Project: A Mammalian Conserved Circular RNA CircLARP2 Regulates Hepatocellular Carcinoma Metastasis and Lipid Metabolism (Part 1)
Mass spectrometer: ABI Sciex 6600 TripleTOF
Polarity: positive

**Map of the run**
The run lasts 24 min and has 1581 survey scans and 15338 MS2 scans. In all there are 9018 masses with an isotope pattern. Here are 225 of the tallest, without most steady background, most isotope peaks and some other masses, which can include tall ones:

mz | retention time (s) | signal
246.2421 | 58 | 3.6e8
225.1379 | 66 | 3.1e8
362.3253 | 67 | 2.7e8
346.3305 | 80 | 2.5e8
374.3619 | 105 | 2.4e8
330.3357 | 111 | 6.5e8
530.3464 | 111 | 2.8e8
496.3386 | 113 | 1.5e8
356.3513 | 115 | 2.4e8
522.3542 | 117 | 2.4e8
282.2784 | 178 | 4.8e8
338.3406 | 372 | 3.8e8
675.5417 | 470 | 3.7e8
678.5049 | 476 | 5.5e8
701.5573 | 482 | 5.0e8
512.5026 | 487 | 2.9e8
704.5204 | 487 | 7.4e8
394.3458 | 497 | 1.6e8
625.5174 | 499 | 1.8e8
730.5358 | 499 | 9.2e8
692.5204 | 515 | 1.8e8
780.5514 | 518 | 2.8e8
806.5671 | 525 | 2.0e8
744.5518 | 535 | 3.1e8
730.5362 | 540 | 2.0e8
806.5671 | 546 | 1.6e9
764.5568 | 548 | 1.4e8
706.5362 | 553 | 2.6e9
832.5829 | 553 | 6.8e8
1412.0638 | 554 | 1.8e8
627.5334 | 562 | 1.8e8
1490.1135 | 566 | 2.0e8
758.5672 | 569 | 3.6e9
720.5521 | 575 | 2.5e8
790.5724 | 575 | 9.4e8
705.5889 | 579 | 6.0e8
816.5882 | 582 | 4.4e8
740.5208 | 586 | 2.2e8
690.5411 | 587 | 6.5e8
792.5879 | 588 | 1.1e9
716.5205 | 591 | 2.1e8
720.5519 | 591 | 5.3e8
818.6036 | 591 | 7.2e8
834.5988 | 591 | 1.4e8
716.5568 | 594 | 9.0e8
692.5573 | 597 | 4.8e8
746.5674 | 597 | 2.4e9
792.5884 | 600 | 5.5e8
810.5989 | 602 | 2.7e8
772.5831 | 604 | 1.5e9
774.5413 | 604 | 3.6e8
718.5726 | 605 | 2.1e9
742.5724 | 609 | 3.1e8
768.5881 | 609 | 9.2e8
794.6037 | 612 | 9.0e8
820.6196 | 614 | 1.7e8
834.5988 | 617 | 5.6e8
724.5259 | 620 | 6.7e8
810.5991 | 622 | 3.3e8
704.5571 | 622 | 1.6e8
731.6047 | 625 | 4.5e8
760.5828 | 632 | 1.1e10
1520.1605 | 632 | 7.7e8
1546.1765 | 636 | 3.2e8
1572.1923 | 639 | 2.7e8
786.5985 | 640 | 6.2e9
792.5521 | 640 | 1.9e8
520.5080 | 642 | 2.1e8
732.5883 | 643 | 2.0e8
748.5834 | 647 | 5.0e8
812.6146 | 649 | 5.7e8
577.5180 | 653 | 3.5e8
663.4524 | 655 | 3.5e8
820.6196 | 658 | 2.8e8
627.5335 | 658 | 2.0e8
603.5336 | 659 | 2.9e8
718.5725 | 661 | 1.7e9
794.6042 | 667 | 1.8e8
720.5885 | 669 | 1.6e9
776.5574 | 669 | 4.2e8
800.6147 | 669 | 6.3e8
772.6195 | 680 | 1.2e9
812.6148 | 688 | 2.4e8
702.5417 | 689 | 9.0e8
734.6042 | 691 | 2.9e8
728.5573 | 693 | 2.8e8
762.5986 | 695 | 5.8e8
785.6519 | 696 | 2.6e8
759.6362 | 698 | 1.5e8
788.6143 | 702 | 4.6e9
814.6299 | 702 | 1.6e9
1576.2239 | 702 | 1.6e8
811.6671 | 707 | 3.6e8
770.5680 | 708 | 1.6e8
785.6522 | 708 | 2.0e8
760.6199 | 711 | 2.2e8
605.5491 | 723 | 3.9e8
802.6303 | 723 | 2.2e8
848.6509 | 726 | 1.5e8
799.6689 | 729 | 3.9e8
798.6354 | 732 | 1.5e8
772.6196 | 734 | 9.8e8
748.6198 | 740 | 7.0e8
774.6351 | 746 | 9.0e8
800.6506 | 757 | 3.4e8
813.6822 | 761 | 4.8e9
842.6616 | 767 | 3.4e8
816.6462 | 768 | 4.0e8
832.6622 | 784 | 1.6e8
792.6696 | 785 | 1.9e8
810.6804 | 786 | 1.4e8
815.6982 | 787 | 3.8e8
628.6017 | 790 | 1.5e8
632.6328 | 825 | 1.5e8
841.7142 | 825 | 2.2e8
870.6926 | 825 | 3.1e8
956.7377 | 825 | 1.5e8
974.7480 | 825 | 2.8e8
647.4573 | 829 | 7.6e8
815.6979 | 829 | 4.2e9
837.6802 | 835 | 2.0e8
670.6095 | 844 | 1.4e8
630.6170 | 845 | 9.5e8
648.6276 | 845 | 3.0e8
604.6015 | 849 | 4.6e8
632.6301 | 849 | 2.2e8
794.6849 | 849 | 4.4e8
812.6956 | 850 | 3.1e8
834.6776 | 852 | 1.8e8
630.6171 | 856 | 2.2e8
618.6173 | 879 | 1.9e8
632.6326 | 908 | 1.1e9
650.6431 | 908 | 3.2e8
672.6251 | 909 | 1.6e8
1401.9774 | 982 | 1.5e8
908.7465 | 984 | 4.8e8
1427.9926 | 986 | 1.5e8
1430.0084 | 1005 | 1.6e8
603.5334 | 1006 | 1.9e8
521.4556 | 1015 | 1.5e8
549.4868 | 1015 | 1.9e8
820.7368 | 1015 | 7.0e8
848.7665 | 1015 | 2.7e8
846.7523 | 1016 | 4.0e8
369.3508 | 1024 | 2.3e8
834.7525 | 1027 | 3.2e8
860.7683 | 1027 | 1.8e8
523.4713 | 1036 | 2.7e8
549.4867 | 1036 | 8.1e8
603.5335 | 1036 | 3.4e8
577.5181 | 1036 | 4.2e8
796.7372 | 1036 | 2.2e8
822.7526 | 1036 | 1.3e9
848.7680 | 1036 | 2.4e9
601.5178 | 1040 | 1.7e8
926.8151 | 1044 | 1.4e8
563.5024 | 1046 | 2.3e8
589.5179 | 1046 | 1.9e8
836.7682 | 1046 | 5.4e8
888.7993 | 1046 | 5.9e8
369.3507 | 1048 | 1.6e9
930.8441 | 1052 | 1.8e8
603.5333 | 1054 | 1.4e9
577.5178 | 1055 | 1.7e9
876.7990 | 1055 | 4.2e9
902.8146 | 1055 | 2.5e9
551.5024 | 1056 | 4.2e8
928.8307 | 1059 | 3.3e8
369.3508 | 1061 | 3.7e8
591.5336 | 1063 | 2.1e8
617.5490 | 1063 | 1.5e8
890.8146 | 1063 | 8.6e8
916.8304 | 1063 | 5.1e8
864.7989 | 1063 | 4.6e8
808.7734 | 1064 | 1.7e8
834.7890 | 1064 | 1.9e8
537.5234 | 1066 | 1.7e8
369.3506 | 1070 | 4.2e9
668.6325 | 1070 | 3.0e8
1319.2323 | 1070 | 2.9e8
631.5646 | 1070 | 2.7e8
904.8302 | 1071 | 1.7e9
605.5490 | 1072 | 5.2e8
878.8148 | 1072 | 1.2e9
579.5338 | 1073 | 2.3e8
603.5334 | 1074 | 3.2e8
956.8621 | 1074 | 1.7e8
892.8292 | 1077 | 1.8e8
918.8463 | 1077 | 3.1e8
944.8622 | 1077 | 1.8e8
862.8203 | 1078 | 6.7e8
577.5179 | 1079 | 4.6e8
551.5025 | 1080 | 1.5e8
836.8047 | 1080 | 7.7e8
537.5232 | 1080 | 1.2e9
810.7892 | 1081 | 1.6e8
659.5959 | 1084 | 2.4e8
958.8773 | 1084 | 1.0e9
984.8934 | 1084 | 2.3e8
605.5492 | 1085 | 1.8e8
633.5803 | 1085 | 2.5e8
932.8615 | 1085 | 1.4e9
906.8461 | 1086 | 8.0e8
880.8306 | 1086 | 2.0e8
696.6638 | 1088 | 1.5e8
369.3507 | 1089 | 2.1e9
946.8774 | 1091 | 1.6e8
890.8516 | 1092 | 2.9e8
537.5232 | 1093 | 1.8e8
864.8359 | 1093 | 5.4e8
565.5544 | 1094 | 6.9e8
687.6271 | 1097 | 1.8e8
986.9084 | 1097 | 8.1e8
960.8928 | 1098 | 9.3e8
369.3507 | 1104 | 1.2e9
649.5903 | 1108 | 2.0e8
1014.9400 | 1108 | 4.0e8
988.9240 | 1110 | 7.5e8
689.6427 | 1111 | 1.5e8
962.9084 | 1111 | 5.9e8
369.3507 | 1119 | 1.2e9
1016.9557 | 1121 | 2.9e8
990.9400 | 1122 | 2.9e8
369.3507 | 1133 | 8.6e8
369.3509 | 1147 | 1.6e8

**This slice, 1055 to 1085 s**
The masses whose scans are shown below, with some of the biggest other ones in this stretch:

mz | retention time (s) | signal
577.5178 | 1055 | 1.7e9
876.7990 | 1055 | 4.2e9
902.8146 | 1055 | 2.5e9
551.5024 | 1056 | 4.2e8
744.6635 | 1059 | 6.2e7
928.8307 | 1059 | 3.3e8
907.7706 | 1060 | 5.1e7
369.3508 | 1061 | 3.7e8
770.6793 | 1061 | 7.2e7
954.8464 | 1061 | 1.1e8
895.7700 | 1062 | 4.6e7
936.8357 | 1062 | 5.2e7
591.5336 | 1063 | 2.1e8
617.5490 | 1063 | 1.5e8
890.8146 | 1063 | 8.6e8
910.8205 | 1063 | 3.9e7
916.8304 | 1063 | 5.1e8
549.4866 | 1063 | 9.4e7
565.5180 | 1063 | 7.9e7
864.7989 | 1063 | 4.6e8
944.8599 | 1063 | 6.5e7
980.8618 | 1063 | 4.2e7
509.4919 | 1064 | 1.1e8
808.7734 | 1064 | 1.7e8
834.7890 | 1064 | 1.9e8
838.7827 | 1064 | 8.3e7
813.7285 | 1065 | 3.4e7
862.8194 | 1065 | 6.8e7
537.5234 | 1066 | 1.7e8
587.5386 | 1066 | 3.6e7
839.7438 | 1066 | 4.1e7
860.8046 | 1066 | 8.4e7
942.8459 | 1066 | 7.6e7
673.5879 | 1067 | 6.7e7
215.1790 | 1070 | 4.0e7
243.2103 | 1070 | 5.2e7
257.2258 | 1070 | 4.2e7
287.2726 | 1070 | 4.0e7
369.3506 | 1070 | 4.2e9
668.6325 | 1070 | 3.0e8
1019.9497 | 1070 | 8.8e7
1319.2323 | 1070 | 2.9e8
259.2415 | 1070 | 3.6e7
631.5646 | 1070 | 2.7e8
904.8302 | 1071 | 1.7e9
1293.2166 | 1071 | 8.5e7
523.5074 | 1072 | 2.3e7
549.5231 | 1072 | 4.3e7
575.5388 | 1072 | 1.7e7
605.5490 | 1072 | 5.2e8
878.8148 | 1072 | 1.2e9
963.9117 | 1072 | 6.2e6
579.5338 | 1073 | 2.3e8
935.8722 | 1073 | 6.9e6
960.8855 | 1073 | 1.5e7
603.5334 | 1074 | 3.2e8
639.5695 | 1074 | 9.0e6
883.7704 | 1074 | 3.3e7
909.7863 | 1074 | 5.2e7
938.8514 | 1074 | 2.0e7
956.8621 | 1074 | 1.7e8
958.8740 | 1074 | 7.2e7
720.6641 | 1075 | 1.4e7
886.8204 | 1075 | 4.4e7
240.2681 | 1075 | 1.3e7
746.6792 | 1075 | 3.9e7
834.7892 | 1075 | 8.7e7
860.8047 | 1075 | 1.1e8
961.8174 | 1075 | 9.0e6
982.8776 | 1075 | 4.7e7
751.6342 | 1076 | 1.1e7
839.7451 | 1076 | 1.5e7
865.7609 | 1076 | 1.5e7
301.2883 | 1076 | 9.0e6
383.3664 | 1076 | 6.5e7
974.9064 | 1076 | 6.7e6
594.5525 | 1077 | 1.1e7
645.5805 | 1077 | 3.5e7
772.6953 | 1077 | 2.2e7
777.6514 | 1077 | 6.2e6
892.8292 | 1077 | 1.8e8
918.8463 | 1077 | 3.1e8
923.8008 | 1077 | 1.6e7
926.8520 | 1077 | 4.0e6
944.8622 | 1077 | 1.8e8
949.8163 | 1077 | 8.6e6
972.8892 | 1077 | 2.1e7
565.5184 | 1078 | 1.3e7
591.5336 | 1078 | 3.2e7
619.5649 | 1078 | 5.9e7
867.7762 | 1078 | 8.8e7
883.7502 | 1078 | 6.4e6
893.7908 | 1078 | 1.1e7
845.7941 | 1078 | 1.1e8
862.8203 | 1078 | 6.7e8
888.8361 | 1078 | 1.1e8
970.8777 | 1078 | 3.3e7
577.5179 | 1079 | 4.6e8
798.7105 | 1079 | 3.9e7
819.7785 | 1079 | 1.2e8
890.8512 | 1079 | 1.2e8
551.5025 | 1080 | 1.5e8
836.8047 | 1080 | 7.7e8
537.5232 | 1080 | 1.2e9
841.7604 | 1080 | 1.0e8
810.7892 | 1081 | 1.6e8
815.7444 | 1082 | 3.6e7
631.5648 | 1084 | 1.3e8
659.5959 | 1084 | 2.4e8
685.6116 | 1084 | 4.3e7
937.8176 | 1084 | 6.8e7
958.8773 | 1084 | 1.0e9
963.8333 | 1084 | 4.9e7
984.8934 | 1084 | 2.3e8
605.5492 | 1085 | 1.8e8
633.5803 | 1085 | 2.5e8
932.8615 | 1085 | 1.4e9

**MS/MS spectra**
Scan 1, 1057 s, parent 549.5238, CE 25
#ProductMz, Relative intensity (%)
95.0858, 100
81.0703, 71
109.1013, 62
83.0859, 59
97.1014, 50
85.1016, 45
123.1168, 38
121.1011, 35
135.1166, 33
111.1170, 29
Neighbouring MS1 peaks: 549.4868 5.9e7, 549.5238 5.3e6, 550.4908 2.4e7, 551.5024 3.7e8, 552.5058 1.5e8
Ranked ion formulas (unconfirmed): C36H69O3+, score 0.87. If C36H69O3+: fragment formulas: 135.1166 C10H15+, 123.1168 C9H15+, 121.1011 C9H13+, 111.1170 C8H15+, 109.1013 C8H13+, 97.1014 C7H13+, 95.0858 C7H11+, 85.1016 C6H13+, 83.0859 C6H11+, 81.0703 C6H9+. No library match. The spectrum may be mixed.

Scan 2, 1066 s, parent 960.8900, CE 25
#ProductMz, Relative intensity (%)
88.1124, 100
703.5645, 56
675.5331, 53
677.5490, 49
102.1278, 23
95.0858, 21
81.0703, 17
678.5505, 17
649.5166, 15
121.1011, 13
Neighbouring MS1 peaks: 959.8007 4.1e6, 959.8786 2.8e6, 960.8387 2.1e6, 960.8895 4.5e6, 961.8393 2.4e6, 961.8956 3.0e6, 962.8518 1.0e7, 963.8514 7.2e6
Fragments with one fitting formula: 121.1011 C9H13+, 102.1278 C6H16N+, 95.0858 C7H11+, 88.1124 C5H14N+, 81.0703 C6H9+. No confident formula. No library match.

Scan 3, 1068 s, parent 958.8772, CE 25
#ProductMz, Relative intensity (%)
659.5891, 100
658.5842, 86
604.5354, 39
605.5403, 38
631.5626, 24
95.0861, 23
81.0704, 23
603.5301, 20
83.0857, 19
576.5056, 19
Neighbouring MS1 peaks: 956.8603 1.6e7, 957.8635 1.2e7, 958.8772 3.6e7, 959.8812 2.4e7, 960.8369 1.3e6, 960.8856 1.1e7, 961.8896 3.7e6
Composition C61H116NO6+; not identified further.

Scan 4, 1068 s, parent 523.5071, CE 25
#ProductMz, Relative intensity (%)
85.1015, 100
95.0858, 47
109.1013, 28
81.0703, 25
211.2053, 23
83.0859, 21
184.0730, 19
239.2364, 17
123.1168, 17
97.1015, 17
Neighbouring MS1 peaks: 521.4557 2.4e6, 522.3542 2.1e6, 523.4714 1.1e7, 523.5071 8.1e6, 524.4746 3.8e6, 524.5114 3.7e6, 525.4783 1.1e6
Best ion formula, uncertain: C34H67O3+. Estimated probability 0.77. The spectrum may be mixed.
Peak formulas, by exact mass: m/z 239.2364 C16H31O+ | m/z 211.2053 C14H27O+ | m/z 123.1168 C9H15+ | m/z 109.1013 C8H13+ | m/z 97.1015 C7H13+ | m/z 95.0858 C7H11+ | m/z 85.1015 C6H13+ | m/z 83.0859 C6H11+ | m/z 81.0703 C6H9+

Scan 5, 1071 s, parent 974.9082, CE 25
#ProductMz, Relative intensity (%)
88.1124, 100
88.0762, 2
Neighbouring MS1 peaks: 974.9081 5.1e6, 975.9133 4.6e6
Best ion formula, uncertain: C62H120NO6+. Estimated probability 0.72. Likely class: Glycerolipids.

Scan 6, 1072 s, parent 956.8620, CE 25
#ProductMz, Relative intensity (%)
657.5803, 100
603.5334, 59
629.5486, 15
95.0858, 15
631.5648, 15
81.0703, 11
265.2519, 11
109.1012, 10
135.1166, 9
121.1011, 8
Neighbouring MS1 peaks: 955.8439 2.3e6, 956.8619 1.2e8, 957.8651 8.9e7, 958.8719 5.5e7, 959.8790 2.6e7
triacylglycerol; TG 58:4; C61H110O6; [M+NH4]+. Only the total of carbons and double bonds is known.
Peak formulas, by exact mass: m/z 657.5803 C43H77O4+ | m/z 631.5648 C41H75O4+ | m/z 603.5334 C39H71O4+ | m/z 135.1166 C10H15+ | m/z 121.1011 C9H13+ | m/z 109.1012 C8H13+ | m/z 95.0858 C7H11+ | m/z 81.0703 C6H9+

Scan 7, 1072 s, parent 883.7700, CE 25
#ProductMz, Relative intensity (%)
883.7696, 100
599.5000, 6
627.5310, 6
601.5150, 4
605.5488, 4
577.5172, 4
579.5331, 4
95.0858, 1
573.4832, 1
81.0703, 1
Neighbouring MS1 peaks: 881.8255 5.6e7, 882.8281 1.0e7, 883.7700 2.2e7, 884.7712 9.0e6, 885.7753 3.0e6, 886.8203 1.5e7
Likely formula C55H104O6 ([M+Na]+, ion C55H104NaO6+). Estimated probability 0.97. Likely class: Glycerolipids.
Peak formulas, by exact mass: m/z 883.7696 precursor | m/z 627.5310 C39H72NaO4+ | m/z 605.5488 C37H74NaO4+ | m/z 599.5000 C37H68NaO4+ | m/z 579.5331 C35H72NaO4+ | m/z 577.5172 C35H70NaO4+ | m/z 95.0858 C7H11+ | m/z 81.0703 C6H9+

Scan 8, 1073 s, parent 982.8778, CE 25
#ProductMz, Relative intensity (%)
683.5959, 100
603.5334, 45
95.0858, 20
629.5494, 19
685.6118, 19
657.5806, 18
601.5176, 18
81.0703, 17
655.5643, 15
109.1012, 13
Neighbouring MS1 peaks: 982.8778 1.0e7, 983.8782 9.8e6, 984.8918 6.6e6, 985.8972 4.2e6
Level 3: TG 60:5 | C63H112O6 | [M+NH4]+. Sum composition; the individual chains are not resolved.
Peak formulas, by exact mass: m/z 685.6118 C45H81O4+ | m/z 683.5959 C45H79O4+ | m/z 657.5806 C43H77O4+ | m/z 629.5494 C41H73O4+ | m/z 603.5334 C39H71O4+ | m/z 601.5176 C39H69O4+ | m/z 109.1012 C8H13+ | m/z 95.0858 C7H11+ | m/z 81.0703 C6H9+

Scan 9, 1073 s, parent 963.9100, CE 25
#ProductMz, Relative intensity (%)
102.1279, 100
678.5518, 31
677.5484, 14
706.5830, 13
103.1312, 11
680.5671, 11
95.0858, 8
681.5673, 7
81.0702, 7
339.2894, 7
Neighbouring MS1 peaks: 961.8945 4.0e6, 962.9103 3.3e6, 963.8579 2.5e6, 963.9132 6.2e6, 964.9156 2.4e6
Fragments with one fitting formula: 102.1279 C6H16N+, 95.0858 C7H11+, 81.0702 C6H9+. No confident formula. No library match.

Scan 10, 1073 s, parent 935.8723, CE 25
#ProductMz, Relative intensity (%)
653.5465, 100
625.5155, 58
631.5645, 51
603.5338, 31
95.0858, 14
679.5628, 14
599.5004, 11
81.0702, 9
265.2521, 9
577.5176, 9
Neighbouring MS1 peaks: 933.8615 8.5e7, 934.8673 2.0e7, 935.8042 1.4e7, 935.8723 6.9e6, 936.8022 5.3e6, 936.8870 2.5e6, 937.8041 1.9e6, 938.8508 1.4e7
Composition C58H115N2O6+; not identified further. This ion alone may not settle the call. Estimated probability 0.96.
Peak formulas, by exact mass: m/z 653.5465 C38H73N2O6+ | m/z 631.5645 C36H75N2O6+ | m/z 625.5155 C36H69N2O6+ | m/z 599.5004 C34H67N2O6+ | m/z 577.5176 C32H69N2O6+ | m/z 265.2521 C18H33O+ | m/z 95.0858 C7H11+ | m/z 81.0702 C6H9+

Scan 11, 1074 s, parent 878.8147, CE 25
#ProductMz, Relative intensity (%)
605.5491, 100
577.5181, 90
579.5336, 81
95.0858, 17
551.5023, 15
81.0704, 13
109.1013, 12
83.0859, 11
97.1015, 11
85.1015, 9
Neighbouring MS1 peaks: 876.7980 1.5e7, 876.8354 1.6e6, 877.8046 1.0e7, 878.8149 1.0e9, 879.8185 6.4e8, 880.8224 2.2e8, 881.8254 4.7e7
Elutes with scan 7, and together they fit one molecule, C55H104O6, as [M+Na]+ there and [M+NH4]+ here. [M+NH4]+ of TG 52:1, C55H104O6 (rule-based lipid annotation).
Peak formulas, by exact mass: m/z 605.5491 C39H73O4+ | m/z 579.5336 C37H71O4+ | m/z 577.5181 C37H69O4+ | m/z 551.5023 C35H67O4+ | m/z 109.1013 C8H13+ | m/z 97.1015 C7H13+ | m/z 95.0858 C7H11+ | m/z 85.1015 C6H13+ | m/z 83.0859 C6H11+ | m/z 81.0704 C6H9+

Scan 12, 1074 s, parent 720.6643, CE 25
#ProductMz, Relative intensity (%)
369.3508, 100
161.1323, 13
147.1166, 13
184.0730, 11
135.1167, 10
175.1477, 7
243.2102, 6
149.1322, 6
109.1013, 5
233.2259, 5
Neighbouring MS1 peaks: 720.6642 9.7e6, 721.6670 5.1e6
Level 3: CE 22:3 | C49H82O2 | [M+NH4]+. The chain is known only by its carbons and double bonds.
Peak formulas, by exact mass: m/z 369.3508 C27H45+ | m/z 243.2102 C18H27+ | m/z 233.2259 C17H29+ | m/z 175.1477 C13H19+ | m/z 161.1323 C12H17+ | m/z 149.1322 C11H17+ | m/z 147.1166 C11H15+ | m/z 135.1167 C10H15+ | m/z 109.1013 C8H13+

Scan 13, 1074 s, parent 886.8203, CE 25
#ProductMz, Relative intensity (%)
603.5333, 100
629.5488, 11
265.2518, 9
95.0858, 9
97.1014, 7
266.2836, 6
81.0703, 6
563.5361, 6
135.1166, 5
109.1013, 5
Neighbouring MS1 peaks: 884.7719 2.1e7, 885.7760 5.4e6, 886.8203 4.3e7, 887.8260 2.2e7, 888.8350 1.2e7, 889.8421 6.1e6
Best ion formula, uncertain: C57H108NO5+.
Peak formulas, by exact mass: m/z 603.5333 C39H71O4+ | m/z 266.2836 C18H36N+ | m/z 135.1166 C10H15+ | m/z 109.1013 C8H13+ | m/z 97.1014 C7H13+ | m/z 95.0858 C7H11+ | m/z 81.0703 C6H9+

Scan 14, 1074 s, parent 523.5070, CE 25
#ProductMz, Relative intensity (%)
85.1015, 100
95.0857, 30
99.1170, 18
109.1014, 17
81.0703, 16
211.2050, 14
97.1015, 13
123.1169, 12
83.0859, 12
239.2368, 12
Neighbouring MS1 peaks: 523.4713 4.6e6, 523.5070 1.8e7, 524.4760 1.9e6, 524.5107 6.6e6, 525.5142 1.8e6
Best ion formula, uncertain: C34H67O3+. Estimated probability 0.77.
Peak formulas, by exact mass: m/z 239.2368 C16H31O+ | m/z 211.2050 C14H27O+ | m/z 123.1169 C9H15+ | m/z 109.1014 C8H13+ | m/z 99.1170 C7H15+ | m/z 97.1015 C7H13+ | m/z 95.0857 C7H11+ | m/z 85.1015 C6H13+ | m/z 83.0859 C6H11+ | m/z 81.0703 C6H9+

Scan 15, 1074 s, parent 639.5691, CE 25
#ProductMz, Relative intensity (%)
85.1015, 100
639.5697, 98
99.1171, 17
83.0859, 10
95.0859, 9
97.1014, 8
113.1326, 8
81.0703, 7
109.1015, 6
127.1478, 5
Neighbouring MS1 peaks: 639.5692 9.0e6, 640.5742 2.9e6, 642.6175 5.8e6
Ranked ion formulas (unconfirmed): C43H75O3+, score 0.89. The first would be C43H74O3 as [M+H]+. If C43H75O3+: peaks explained: 127.1478 C9H19+, 113.1326 C8H17+, 109.1015 C8H13+, 99.1171 C7H15+, 97.1014 C7H13+, 95.0859 C7H11+, 85.1015 C6H13+, 83.0859 C6H11+, 81.0703 C6H9+. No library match.

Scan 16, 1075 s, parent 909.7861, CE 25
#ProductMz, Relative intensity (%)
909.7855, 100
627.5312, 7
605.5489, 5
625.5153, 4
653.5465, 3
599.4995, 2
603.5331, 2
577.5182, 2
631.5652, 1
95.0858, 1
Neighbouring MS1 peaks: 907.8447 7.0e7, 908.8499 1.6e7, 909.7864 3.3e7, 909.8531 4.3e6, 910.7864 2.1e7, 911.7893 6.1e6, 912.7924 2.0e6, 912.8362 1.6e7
Best ion formula, uncertain: C57H106NaO6+.
Peak formulas, by exact mass: m/z 909.7855 precursor | m/z 653.5465 C41H74NaO4+ | m/z 627.5312 C39H72NaO4+ | m/z 625.5153 C39H70NaO4+ | m/z 603.5331 C37H72NaO4+ | m/z 95.0858 C7H11+

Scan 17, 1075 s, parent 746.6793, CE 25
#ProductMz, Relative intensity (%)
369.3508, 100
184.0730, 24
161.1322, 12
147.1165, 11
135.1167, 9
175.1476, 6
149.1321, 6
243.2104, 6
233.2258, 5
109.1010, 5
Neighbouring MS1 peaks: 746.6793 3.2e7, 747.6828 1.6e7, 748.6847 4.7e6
Lipid: CE 24:4 (C51H84O2, [M+NH4]+). Double-bond position and branching are not determined.
Peak formulas, by exact mass: m/z 369.3508 C27H45+ | m/z 243.2104 C18H27+ | m/z 233.2258 C17H29+ | m/z 175.1476 C13H19+ | m/z 161.1322 C12H17+ | m/z 149.1321 C11H17+ | m/z 147.1165 C11H15+ | m/z 135.1167 C10H15+ | m/z 109.1010 C8H13+

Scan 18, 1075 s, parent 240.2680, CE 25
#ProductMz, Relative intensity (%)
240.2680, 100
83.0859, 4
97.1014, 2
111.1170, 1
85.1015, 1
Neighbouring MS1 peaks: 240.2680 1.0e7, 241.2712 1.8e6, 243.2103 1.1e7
Composition C16H34N+; not identified further. Estimated probability 1.00.
Peak formulas, by exact mass: m/z 240.2680 precursor | m/z 111.1170 C8H15+ | m/z 97.1014 C7H13+ | m/z 85.1015 C6H13+ | m/z 83.0859 C6H11+

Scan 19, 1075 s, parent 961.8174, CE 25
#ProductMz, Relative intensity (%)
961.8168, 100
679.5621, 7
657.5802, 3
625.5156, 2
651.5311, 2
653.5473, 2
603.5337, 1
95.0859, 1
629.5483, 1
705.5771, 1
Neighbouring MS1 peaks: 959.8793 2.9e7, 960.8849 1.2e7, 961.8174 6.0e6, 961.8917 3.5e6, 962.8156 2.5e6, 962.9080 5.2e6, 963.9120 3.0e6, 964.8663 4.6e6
Elutes with scan 6, and together they fit one molecule, C61H110O6, as [M+NH4]+ there and [M+Na]+ here. That would make the ion C61H110NaO6+.
Peak formulas, by exact mass: m/z 961.8168 precursor | m/z 679.5621 C43H76NaO4+ | m/z 653.5473 C41H74NaO4+ | m/z 651.5311 C41H72NaO4+ | m/z 629.5483 C39H74NaO4+ | m/z 625.5156 C39H70NaO4+ | m/z 95.0859 C7H11+

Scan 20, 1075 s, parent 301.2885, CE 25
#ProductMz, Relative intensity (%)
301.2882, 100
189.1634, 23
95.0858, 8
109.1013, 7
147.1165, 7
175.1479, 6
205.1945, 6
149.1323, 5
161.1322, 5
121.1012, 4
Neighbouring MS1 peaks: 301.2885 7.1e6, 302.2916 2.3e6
Composition C22H37+; not identified further. Estimated probability 0.97.
Peak formulas, by exact mass: m/z 301.2882 precursor | m/z 205.1945 C15H25+ | m/z 189.1634 C14H21+ | m/z 175.1479 C13H19+ | m/z 161.1322 C12H17+ | m/z 149.1323 C11H17+ | m/z 147.1165 C11H15+ | m/z 121.1012 C9H13+ | m/z 109.1013 C8H13+ | m/z 95.0858 C7H11+

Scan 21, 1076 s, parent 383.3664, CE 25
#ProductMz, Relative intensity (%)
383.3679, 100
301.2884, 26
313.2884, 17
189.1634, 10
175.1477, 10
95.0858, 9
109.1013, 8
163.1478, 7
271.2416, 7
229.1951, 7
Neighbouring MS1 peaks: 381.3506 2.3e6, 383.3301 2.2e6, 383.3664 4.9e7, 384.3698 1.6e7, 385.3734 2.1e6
Composition C28H47+; not identified further. Estimated probability 0.95. Likely class: Steroids and steroid derivatives.
Peak formulas, by exact mass: m/z 383.3679 precursor | m/z 313.2884 C23H37+ | m/z 301.2884 C22H37+ | m/z 271.2416 C20H31+ | m/z 229.1951 C17H25+ | m/z 189.1634 C14H21+ | m/z 175.1477 C13H19+ | m/z 163.1478 C12H19+ | m/z 109.1013 C8H13+ | m/z 95.0858 C7H11+

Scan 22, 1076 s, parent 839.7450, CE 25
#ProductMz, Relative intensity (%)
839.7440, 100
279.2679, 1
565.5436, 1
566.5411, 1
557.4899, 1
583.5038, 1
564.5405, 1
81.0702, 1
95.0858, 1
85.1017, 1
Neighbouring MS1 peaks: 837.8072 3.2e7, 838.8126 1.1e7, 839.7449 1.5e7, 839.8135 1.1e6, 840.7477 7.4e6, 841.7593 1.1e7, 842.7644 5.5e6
Best ion formula, uncertain: C53H100NaO5+.
Peak formulas, by exact mass: m/z 839.7440 precursor | m/z 557.4899 C35H66NaO3+ | m/z 279.2679 C19H35O+ | m/z 95.0858 C7H11+ | m/z 85.1017 C6H13+ | m/z 81.0702 C6H9+

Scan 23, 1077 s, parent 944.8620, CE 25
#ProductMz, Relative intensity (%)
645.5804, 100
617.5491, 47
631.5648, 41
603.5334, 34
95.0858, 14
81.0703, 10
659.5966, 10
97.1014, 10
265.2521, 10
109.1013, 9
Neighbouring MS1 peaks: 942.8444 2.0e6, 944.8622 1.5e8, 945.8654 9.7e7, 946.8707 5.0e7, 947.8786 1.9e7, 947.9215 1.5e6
triacylglycerol; TG 57:3; C60H110O6; [M+NH4]+. Only the total of carbons and double bonds is known.
Peak formulas, by exact mass: m/z 659.5966 C43H79O4+ | m/z 645.5804 C42H77O4+ | m/z 631.5648 C41H75O4+ | m/z 617.5491 C40H73O4+ | m/z 603.5334 C39H71O4+ | m/z 265.2521 C18H33O+ | m/z 109.1013 C8H13+ | m/z 97.1014 C7H13+ | m/z 95.0858 C7H11+ | m/z 81.0703 C6H9+

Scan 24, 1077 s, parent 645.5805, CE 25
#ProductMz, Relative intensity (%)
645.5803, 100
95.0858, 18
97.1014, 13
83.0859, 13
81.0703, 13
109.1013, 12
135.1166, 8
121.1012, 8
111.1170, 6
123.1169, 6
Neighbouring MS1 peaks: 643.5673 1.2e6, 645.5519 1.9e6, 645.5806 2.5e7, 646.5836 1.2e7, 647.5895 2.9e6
Comes out with scan 23, whose fragments include this mass, so it may be a piece broken off in the ion source. Going by this scan only: Best ion formula, uncertain: C42H77O4+. Estimated probability 0.88. Likely class: Glycerolipids.
Peak formulas, by exact mass: m/z 645.5803 precursor | m/z 135.1166 C10H15+ | m/z 123.1169 C9H15+ | m/z 121.1012 C9H13+ | m/z 111.1170 C8H15+ | m/z 109.1013 C8H13+ | m/z 97.1014 C7H13+ | m/z 95.0858 C7H11+ | m/z 83.0859 C6H11+ | m/z 81.0703 C6H9+

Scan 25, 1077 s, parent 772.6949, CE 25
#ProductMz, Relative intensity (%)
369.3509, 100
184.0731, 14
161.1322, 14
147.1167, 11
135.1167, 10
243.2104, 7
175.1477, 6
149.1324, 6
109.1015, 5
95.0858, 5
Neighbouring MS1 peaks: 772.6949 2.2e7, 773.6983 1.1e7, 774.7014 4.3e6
Probably CE 26:5, C53H86O2, as [M+NH4]+. Estimated probability 0.86.
Peak formulas, by exact mass: m/z 369.3509 C27H45+ | m/z 243.2104 C18H27+ | m/z 175.1477 C13H19+ | m/z 161.1322 C12H17+ | m/z 149.1324 C11H17+ | m/z 147.1167 C11H15+ | m/z 135.1167 C10H15+ | m/z 109.1015 C8H13+ | m/z 95.0858 C7H11+

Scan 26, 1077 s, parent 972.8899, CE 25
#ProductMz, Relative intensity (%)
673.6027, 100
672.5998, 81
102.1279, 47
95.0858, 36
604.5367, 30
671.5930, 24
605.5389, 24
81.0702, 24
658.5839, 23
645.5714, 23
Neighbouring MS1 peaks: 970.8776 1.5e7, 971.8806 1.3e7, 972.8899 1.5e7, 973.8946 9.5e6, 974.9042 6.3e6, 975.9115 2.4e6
Best ion formula, uncertain: C62H118NO6+. Estimated probability 0.85. Likely class: Glycerolipids. A better scan would help confirm this.
Peak formulas, by exact mass: m/z 673.6027 C43H79NO4+• | m/z 645.5714 C41H75NO4+• | m/z 605.5389 C38H71NO4+• | m/z 95.0858 C7H11+ | m/z 81.0702 C6H9+

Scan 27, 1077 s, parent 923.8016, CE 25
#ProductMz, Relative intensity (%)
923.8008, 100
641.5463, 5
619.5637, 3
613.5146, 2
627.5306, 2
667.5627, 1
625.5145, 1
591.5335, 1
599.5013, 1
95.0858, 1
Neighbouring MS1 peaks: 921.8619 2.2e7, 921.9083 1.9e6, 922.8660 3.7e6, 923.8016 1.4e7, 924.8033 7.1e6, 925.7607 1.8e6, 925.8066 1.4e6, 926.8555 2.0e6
Best ion formula, uncertain: C58H108NaO6+. Estimated probability 0.82.
Peak formulas, by exact mass: m/z 923.8008 precursor | m/z 667.5627 C42H76NaO4+ | m/z 619.5637 C38H76NaO4+ | m/z 599.5013 C37H68NaO4+ | m/z 95.0858 C7H11+

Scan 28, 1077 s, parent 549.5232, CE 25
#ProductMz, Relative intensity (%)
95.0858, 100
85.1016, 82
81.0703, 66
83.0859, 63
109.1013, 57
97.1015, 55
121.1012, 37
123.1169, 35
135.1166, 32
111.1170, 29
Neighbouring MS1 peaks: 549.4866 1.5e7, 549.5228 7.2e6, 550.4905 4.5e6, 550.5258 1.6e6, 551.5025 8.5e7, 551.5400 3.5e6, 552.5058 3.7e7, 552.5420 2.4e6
Ranked ion formulas (unconfirmed): C36H69O3+, score 0.92. If C36H69O3+: fragments: 135.1166 C10H15+, 123.1169 C9H15+, 121.1012 C9H13+, 111.1170 C8H15+, 109.1013 C8H13+, 97.1015 C7H13+, 95.0858 C7H11+, 85.1016 C6H13+, 83.0859 C6H11+, 81.0703 C6H9+. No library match. The spectrum may be mixed.

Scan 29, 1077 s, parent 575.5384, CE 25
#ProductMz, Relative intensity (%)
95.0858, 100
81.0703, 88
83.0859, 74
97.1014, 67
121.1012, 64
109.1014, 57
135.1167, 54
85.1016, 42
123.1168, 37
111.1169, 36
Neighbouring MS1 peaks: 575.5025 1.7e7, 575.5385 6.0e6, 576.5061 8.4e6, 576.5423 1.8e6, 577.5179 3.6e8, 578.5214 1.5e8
Best ion formula, uncertain: C38H71O3+. Estimated probability 0.52. The spectrum may be mixed.
Peak formulas, by exact mass: m/z 135.1167 C10H15+ | m/z 123.1168 C9H15+ | m/z 121.1012 C9H13+ | m/z 111.1169 C8H15+ | m/z 109.1014 C8H13+ | m/z 97.1014 C7H13+ | m/z 95.0858 C7H11+ | m/z 85.1016 C6H13+ | m/z 83.0859 C6H11+ | m/z 81.0703 C6H9+

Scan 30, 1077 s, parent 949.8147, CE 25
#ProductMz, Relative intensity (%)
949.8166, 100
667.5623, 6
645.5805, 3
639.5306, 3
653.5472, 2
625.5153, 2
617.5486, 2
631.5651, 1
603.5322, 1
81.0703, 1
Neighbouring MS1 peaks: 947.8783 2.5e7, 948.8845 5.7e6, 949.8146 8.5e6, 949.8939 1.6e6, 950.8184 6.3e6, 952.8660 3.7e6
Appears at about the same time as scan 23, and together they fit one molecule, C60H110O6, as [M+NH4]+ there and [M+Na]+ here. The ion is then C60H110NaO6+.
Peak formulas, by exact mass: m/z 949.8166 precursor | m/z 667.5623 C42H76NaO4+ | m/z 653.5472 C41H74NaO4+ | m/z 625.5153 C39H70NaO4+ | m/z 617.5486 C38H74NaO4+ | m/z 603.5322 C37H72NaO4+ | m/z 81.0703 C6H9+

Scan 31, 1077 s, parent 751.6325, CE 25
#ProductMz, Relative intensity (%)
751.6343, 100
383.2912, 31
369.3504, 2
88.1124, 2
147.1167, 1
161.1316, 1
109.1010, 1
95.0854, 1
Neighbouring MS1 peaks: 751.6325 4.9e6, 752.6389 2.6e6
Comes out with scan 17, and together they fit one molecule, C51H84O2, as [M+NH4]+ there and [M+Na]+ here. So this ion is probably C51H84NaO2+.
Peak formulas, by exact mass: m/z 751.6343 precursor | m/z 383.2912 C24H40NaO2+

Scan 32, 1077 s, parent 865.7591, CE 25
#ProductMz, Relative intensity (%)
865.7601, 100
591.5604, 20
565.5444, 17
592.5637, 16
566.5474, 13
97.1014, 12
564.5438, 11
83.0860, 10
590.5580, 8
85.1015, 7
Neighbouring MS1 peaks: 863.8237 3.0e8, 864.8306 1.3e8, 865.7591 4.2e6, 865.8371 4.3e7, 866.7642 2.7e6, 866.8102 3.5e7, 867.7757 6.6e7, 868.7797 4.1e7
Fragments with one fitting formula: 97.1014 C7H13+, 85.1015 C6H13+, 83.0860 C6H11+. No confident formula. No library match. The spectrum may be mixed.

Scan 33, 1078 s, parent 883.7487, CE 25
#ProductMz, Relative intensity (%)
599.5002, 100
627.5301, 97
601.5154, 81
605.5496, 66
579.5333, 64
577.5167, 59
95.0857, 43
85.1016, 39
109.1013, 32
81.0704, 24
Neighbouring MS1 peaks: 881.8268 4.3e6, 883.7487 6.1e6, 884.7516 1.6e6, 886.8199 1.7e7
Composition C55H104KO5+; not identified further. This ion alone may not settle the call.

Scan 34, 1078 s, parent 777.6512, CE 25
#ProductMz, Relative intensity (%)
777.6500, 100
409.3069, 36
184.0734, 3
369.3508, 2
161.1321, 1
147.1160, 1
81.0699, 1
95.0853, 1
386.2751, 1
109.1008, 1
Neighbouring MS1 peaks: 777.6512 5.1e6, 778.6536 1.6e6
Appears at about the same time as scan 25, and the two masses fit one molecule, C53H86O2, as [M+NH4]+ there and [M+Na]+ here. Probably CE 26:5, C53H86O2, as [M+Na]+. This ion alone may not settle the call. Estimated probability 0.80.
Peak formulas, by exact mass: m/z 777.6500 precursor | m/z 409.3069 C26H42NaO2+

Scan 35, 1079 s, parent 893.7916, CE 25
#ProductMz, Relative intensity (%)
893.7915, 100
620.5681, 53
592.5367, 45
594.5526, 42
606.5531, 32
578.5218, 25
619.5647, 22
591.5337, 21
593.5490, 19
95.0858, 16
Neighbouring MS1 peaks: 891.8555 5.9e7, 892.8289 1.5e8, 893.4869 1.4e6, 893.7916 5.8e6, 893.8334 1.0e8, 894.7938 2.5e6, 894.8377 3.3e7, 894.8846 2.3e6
Composition C57H106NaO5+; not identified further. This ion alone may not settle the call. The spectrum may be mixed.

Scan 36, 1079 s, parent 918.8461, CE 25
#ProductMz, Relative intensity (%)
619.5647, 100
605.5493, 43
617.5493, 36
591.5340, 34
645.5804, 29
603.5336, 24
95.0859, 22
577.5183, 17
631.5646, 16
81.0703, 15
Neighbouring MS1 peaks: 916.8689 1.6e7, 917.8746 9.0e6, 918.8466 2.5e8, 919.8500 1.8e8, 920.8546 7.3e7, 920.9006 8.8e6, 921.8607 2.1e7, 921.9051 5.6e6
triacylglycerol; TG 55:2; C58H108O6; [M+NH4]+. Sum composition; the individual chains are not resolved.
Peak formulas, by exact mass: m/z 645.5804 C42H77O4+ | m/z 631.5646 C41H75O4+ | m/z 619.5647 C40H75O4+ | m/z 617.5493 C40H73O4+ | m/z 605.5493 C39H73O4+ | m/z 603.5336 C39H71O4+ | m/z 591.5340 C38H71O4+ | m/z 577.5183 C37H69O4+ | m/z 95.0859 C7H11+ | m/z 81.0703 C6H9+

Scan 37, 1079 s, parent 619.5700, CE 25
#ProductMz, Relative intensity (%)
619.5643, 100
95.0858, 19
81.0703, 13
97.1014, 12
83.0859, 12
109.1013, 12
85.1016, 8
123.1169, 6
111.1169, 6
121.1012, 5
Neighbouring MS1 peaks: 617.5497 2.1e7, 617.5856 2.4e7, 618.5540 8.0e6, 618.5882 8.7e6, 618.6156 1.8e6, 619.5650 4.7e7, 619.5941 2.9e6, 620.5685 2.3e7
Elutes with scan 36, whose fragments include this mass, so it may be a piece broken off in the ion source. Going by this scan only: Fragments with one fitting formula: 123.1169 C9H15+, 121.1012 C9H13+, 111.1169 C8H15+, 109.1013 C8H13+, 97.1014 C7H13+, 95.0858 C7H11+, 85.1016 C6H13+, 83.0859 C6H11+, 81.0703 C6H9+. No confident formula. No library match.

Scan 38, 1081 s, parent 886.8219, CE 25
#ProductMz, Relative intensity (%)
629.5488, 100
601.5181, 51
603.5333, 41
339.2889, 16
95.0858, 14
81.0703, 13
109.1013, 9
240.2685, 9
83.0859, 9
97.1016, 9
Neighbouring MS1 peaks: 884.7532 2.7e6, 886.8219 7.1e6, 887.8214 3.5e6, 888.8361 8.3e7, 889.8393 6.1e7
Likely formula C57H104O5 ([M+NH4]+, ion C57H108NO5+). Estimated probability 0.85.
Peak formulas, by exact mass: m/z 629.5488 C41H73O4+ | m/z 603.5333 C39H71O4+ | m/z 601.5181 C39H69O4+ | m/z 339.2889 C21H39O3+ | m/z 240.2685 C16H34N+ | m/z 109.1013 C8H13+ | m/z 97.1016 C7H13+ | m/z 95.0858 C7H11+ | m/z 83.0859 C6H11+ | m/z 81.0703 C6H9+

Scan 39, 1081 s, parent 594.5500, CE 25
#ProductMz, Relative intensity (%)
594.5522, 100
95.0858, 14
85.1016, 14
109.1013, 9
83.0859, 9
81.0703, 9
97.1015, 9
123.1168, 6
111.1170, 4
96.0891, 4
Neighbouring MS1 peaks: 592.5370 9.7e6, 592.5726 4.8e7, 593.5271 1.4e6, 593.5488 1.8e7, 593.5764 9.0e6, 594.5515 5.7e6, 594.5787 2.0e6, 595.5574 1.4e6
Best ion formula, uncertain: C38H73O4+.

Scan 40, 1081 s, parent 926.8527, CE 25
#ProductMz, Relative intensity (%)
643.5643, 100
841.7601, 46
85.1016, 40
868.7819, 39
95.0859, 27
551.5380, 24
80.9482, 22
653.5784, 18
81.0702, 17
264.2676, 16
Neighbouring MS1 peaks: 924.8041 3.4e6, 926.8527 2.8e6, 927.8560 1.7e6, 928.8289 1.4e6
Best ion formula, uncertain: C60H112NO5+.

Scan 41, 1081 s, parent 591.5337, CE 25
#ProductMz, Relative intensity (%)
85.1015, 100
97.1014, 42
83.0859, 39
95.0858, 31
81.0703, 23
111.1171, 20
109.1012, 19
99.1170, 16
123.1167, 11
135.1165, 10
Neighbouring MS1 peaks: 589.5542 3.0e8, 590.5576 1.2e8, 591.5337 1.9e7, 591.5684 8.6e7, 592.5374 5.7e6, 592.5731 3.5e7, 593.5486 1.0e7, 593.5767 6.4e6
Elutes with scan 36, whose fragments include this mass, so it may be a piece formed before the scan. From this scan alone: Likely formula C38H72O5 ([M+H-H2O]+, ion C38H71O4+). Estimated probability 0.90. Likely class: Glycerolipids. The spectrum may be mixed.
Peak formulas, by exact mass: m/z 135.1165 C10H15+ | m/z 123.1167 C9H15+ | m/z 111.1171 C8H15+ | m/z 109.1012 C8H13+ | m/z 99.1170 C7H15+ | m/z 97.1014 C7H13+ | m/z 95.0858 C7H11+ | m/z 85.1015 C6H13+ | m/z 83.0859 C6H11+ | m/z 81.0703 C6H9+

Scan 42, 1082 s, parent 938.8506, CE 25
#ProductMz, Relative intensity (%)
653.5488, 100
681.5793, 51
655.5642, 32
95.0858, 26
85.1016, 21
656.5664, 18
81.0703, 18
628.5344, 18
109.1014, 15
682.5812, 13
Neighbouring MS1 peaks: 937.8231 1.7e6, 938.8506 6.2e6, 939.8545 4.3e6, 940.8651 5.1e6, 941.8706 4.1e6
Likely formula C61H108O5 ([M+NH4]+, ion C61H112NO5+). Estimated probability 0.86. Likely class: Glycerolipids.
Peak formulas, by exact mass: m/z 653.5488 C43H73O4+ | m/z 109.1014 C8H13+ | m/z 95.0858 C7H11+ | m/z 85.1016 C6H13+ | m/z 81.0703 C6H9+

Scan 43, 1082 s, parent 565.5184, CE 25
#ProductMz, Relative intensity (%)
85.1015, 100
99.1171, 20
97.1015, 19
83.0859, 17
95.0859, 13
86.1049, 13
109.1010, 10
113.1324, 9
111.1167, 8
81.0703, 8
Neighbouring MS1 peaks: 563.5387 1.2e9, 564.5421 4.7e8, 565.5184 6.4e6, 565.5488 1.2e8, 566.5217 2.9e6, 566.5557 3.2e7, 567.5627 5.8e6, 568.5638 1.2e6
Ranked ion formulas (unconfirmed): C36H69O4+, score 0.89. If C36H69O4+: peaks explained: 113.1324 C8H17+, 111.1167 C8H15+, 109.1010 C8H13+, 99.1171 C7H15+, 97.1015 C7H13+, 95.0859 C7H11+, 85.1015 C6H13+, 83.0859 C6H11+, 81.0703 C6H9+. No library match. The spectrum may be mixed.

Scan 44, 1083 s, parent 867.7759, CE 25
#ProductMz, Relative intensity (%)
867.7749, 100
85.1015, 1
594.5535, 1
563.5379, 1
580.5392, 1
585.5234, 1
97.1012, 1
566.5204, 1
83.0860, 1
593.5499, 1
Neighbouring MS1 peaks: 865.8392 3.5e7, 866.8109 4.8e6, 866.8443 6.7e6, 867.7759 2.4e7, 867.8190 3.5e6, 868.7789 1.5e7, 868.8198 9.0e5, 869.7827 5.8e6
Comes out with scan 33, and together they fit one molecule, C55H104O5, as [M+K]+ there and [M+Na]+ here. That would make the ion C55H104NaO5+.
Peak formulas, by exact mass: m/z 867.7749 precursor | m/z 563.5379 C35H72NaO3+ | m/z 97.1012 C7H13+ | m/z 85.1015 C6H13+ | m/z 83.0860 C6H11+

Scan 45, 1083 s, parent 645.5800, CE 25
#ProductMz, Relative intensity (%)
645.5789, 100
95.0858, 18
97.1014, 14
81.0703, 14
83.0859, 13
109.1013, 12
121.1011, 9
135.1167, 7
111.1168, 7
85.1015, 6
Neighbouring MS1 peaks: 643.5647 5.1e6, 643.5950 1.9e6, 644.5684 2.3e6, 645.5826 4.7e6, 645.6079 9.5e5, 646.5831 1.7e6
Comes out with scan 23, whose fragments include this mass, so it may be a piece broken off in the ion source. From this scan alone: Best ion formula, uncertain: C42H77O4+. Estimated probability 0.88. Likely class: Glycerolipids.
Peak formulas, by exact mass: m/z 645.5789 precursor | m/z 135.1167 C10H15+ | m/z 121.1011 C9H13+ | m/z 111.1168 C8H15+ | m/z 109.1013 C8H13+ | m/z 97.1014 C7H13+ | m/z 95.0858 C7H11+ | m/z 85.1015 C6H13+ | m/z 83.0859 C6H11+ | m/z 81.0703 C6H9+

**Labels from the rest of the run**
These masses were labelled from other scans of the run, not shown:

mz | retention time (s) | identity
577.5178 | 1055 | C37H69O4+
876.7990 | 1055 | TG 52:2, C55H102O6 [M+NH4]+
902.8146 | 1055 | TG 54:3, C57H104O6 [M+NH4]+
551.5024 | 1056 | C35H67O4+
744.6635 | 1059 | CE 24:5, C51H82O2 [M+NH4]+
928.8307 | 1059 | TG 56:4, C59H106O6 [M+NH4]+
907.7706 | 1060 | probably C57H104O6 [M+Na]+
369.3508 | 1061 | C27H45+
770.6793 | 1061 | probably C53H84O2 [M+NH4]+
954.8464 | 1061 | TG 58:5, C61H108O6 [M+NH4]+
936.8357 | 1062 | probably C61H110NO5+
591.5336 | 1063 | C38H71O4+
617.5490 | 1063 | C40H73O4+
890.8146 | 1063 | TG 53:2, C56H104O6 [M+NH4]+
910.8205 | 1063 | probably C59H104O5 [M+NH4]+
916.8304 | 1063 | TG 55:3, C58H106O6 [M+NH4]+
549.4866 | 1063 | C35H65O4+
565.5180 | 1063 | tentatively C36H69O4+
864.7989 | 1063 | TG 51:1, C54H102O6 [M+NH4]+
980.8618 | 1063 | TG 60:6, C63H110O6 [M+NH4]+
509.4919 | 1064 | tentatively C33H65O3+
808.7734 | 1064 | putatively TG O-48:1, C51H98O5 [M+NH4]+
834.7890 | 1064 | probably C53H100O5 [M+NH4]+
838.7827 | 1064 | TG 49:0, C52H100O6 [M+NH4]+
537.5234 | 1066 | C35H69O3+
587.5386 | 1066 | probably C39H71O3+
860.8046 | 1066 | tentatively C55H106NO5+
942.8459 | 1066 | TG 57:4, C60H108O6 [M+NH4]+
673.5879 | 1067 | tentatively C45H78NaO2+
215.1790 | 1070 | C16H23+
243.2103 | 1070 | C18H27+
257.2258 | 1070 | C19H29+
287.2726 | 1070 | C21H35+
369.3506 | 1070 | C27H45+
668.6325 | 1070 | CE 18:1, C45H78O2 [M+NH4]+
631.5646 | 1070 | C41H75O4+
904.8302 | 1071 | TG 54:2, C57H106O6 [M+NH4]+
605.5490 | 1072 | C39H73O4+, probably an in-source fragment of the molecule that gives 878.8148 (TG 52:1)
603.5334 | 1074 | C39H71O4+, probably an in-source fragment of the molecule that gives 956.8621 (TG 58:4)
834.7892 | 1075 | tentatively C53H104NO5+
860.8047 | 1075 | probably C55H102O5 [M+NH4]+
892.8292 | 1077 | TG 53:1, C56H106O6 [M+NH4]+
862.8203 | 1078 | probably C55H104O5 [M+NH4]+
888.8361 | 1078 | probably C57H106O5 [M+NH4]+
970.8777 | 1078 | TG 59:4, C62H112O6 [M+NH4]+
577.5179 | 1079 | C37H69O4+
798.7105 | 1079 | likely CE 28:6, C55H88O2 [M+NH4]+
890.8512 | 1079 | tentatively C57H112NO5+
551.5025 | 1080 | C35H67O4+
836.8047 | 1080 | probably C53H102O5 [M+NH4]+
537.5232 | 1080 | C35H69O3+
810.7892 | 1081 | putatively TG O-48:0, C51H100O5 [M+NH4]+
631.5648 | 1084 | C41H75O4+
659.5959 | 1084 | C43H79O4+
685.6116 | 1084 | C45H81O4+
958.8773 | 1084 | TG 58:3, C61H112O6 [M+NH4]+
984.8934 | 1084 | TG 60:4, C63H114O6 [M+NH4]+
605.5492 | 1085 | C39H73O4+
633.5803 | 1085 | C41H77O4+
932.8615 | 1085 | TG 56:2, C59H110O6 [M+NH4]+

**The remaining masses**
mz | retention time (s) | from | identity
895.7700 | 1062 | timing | probably [M+Na]+ of the molecule that gives 890.8146 (TG 53:2)
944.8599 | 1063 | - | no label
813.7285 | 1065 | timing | probably [M+Na]+ of the molecule that gives 808.7734 (putatively TG O-48:1)
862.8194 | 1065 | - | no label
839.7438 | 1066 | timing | probably [M+Na]+ of the molecule that gives 834.7890 (C53H100O5)
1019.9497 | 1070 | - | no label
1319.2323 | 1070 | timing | probably [2M+NH4]+ of the molecule that gives 668.6325 (CE 18:1)
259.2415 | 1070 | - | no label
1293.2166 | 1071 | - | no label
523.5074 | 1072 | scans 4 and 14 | tentatively C34H67O3+ (the spectrum may be mixed)
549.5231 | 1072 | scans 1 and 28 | no label
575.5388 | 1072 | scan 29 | tentatively C38H71O3+ (the spectrum may be mixed)
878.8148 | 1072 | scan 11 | TG 52:1, C55H104O6 [M+NH4]+
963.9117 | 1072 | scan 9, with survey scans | probably an isotope peak of 962.9069
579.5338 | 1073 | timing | probably an in-source fragment of the molecule that gives 878.8148 (TG 52:1)
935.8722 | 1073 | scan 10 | probably C58H115N2O6+
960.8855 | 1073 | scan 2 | no label
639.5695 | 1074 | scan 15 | no label
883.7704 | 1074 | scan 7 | probably C55H104O6 [M+Na]+
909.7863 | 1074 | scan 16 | tentatively C57H106NaO6+
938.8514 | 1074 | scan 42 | probably C61H108O5 [M+NH4]+
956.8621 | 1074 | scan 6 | TG 58:4, C61H110O6 [M+NH4]+
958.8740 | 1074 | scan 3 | probably C61H116NO6+
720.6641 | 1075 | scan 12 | CE 22:3, C49H82O2 [M+NH4]+
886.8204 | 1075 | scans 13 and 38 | probably C57H104O5 [M+NH4]+
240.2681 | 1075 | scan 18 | C16H34N+
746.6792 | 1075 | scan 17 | CE 24:4, C51H84O2 [M+NH4]+
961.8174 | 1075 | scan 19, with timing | probably [M+Na]+ of the molecule that gives 956.8621 (TG 58:4)
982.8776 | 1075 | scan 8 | TG 60:5, C63H112O6 [M+NH4]+
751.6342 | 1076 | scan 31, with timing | probably [M+Na]+ of the molecule that gives 746.6792 (CE 24:4)
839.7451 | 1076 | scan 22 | tentatively C53H100NaO5+
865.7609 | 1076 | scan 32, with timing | probably [M+Na]+ of the molecule that gives 860.8047 (C55H102O5)
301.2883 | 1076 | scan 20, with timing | C22H37+, probably an in-source fragment of the molecule that gives 383.3664 (C28H47+)
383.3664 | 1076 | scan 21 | C28H47+
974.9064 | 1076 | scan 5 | tentatively C62H120NO6+
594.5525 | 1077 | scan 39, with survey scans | probably an isotope peak of 593.5491
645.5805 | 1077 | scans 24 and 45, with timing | C42H77O4+, probably an in-source fragment of the molecule that gives 918.8463 (TG 55:2)
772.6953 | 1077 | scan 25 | likely CE 26:5, C53H86O2 [M+NH4]+
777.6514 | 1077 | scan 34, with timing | probably [M+Na]+ of the molecule that gives 772.6953 (likely CE 26:5)
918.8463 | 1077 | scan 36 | TG 55:2, C58H108O6 [M+NH4]+
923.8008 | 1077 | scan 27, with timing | probably [M+Na]+ of the molecule that gives 918.8463 (TG 55:2)
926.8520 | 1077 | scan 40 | tentatively C60H112NO5+
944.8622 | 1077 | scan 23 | TG 57:3, C60H110O6 [M+NH4]+
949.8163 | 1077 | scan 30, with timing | probably [M+Na]+ of the molecule that gives 944.8622 (TG 57:3)
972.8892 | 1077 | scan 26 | tentatively C62H118NO6+
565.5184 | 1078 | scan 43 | no label
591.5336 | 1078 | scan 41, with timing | C38H71O4+, probably an in-source fragment of the molecule that gives 918.8463 (TG 55:2)
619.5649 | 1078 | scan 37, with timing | probably an in-source fragment of the molecule that gives 918.8463 (TG 55:2)
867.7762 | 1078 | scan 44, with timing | probably [M+Na]+ of the molecule that gives 862.8203 (C55H104O5)
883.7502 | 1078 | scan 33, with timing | probably [M+K]+ of the molecule that gives 862.8203 (C55H104O5)
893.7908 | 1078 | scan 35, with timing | probably [M+Na]+ of the molecule that gives 888.8361 (C57H106O5)
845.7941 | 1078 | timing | probably [M+H]+ of the molecule that gives 862.8203 (C55H104O5)
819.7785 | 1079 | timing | probably [M+H]+ of the molecule that gives 836.8047 (C53H102O5)
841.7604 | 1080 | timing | probably [M+Na]+ of the molecule that gives 836.8047 (C53H102O5)
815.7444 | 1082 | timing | probably [M+Na]+ of the molecule that gives 810.7892 (putatively TG O-48:0)
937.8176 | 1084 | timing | probably [M+Na]+ of the molecule that gives 932.8615 (TG 56:2)
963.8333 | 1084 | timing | probably [M+Na]+ of the molecule that gives 958.8773 (TG 58:3)

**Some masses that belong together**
- At 1063 s, 2 masses probably come from one molecule, TG 53:2 (C56H104O6): 890.8146 [M+NH4]+ and 895.7700 [M+Na]+.
- At 1064 s, 2 masses probably come from one molecule, putatively TG O-48:1 (C51H98O5): 808.7734 [M+NH4]+ and 813.7285 [M+Na]+.
- At 1064 s, 2 masses probably come from one molecule, C53H100O5: 834.7890 [M+NH4]+ and 839.7438 [M+Na]+.
- At 1070 s, 2 masses probably come from one molecule, CE 18:1 (C45H78O2): 668.6325 [M+NH4]+ and 1319.2323 [2M+NH4]+.
- At 1072 s, 3 masses probably come from one molecule, TG 52:1 (C55H104O6): 878.8148 [M+NH4]+, 579.5338 fragment and 605.5490 fragment.
- At 1074 s, 3 masses probably come from one molecule, TG 58:4 (C61H110O6): 956.8621 [M+NH4]+, 961.8174 [M+Na]+ and 603.5334 fragment.
- At 1075 s, 2 masses probably come from one molecule, CE 24:4 (C51H84O2): 746.6792 [M+NH4]+ and 751.6342 [M+Na]+.
- At 1075 s, 2 masses probably come from one molecule, C55H102O5: 860.8047 [M+NH4]+ and 865.7609 [M+Na]+.
- At 1077 s, 5 masses probably come from one molecule, TG 55:2 (C58H108O6): 918.8463 [M+NH4]+, 923.8008 [M+Na]+, 591.5336 fragment, 619.5649 fragment and 645.5805 fragment.
- At 1077 s, 2 masses probably come from one molecule, TG 57:3 (C60H110O6): 944.8622 [M+NH4]+ and 949.8163 [M+Na]+.
- At 1077 s, 2 masses probably come from one molecule, likely CE 26:5 (C53H86O2): 772.6953 [M+NH4]+ and 777.6514 [M+Na]+.
- At 1078 s, 4 masses probably come from one molecule, C55H104O5: 862.8203 [M+NH4]+, 845.7941 [M+H]+, 867.7762 [M+Na]+ and 883.7502 [M+K]+.
- At 1078 s, 2 masses probably come from one molecule, C57H106O5: 888.8361 [M+NH4]+ and 893.7908 [M+Na]+.
- At 1080 s, 3 masses probably come from one molecule, C53H102O5: 836.8047 [M+NH4]+, 819.7785 [M+H]+ and 841.7604 [M+Na]+.
- At 1081 s, 2 masses probably come from one molecule, putatively TG O-48:0 (C51H100O5): 810.7892 [M+NH4]+ and 815.7444 [M+Na]+.
- At 1084 s, 2 masses probably come from one molecule, TG 58:3 (C61H112O6): 958.8773 [M+NH4]+ and 963.8333 [M+Na]+.
- At 1085 s, 2 masses probably come from one molecule, TG 56:2 (C59H110O6): 932.8615 [M+NH4]+ and 937.8176 [M+Na]+.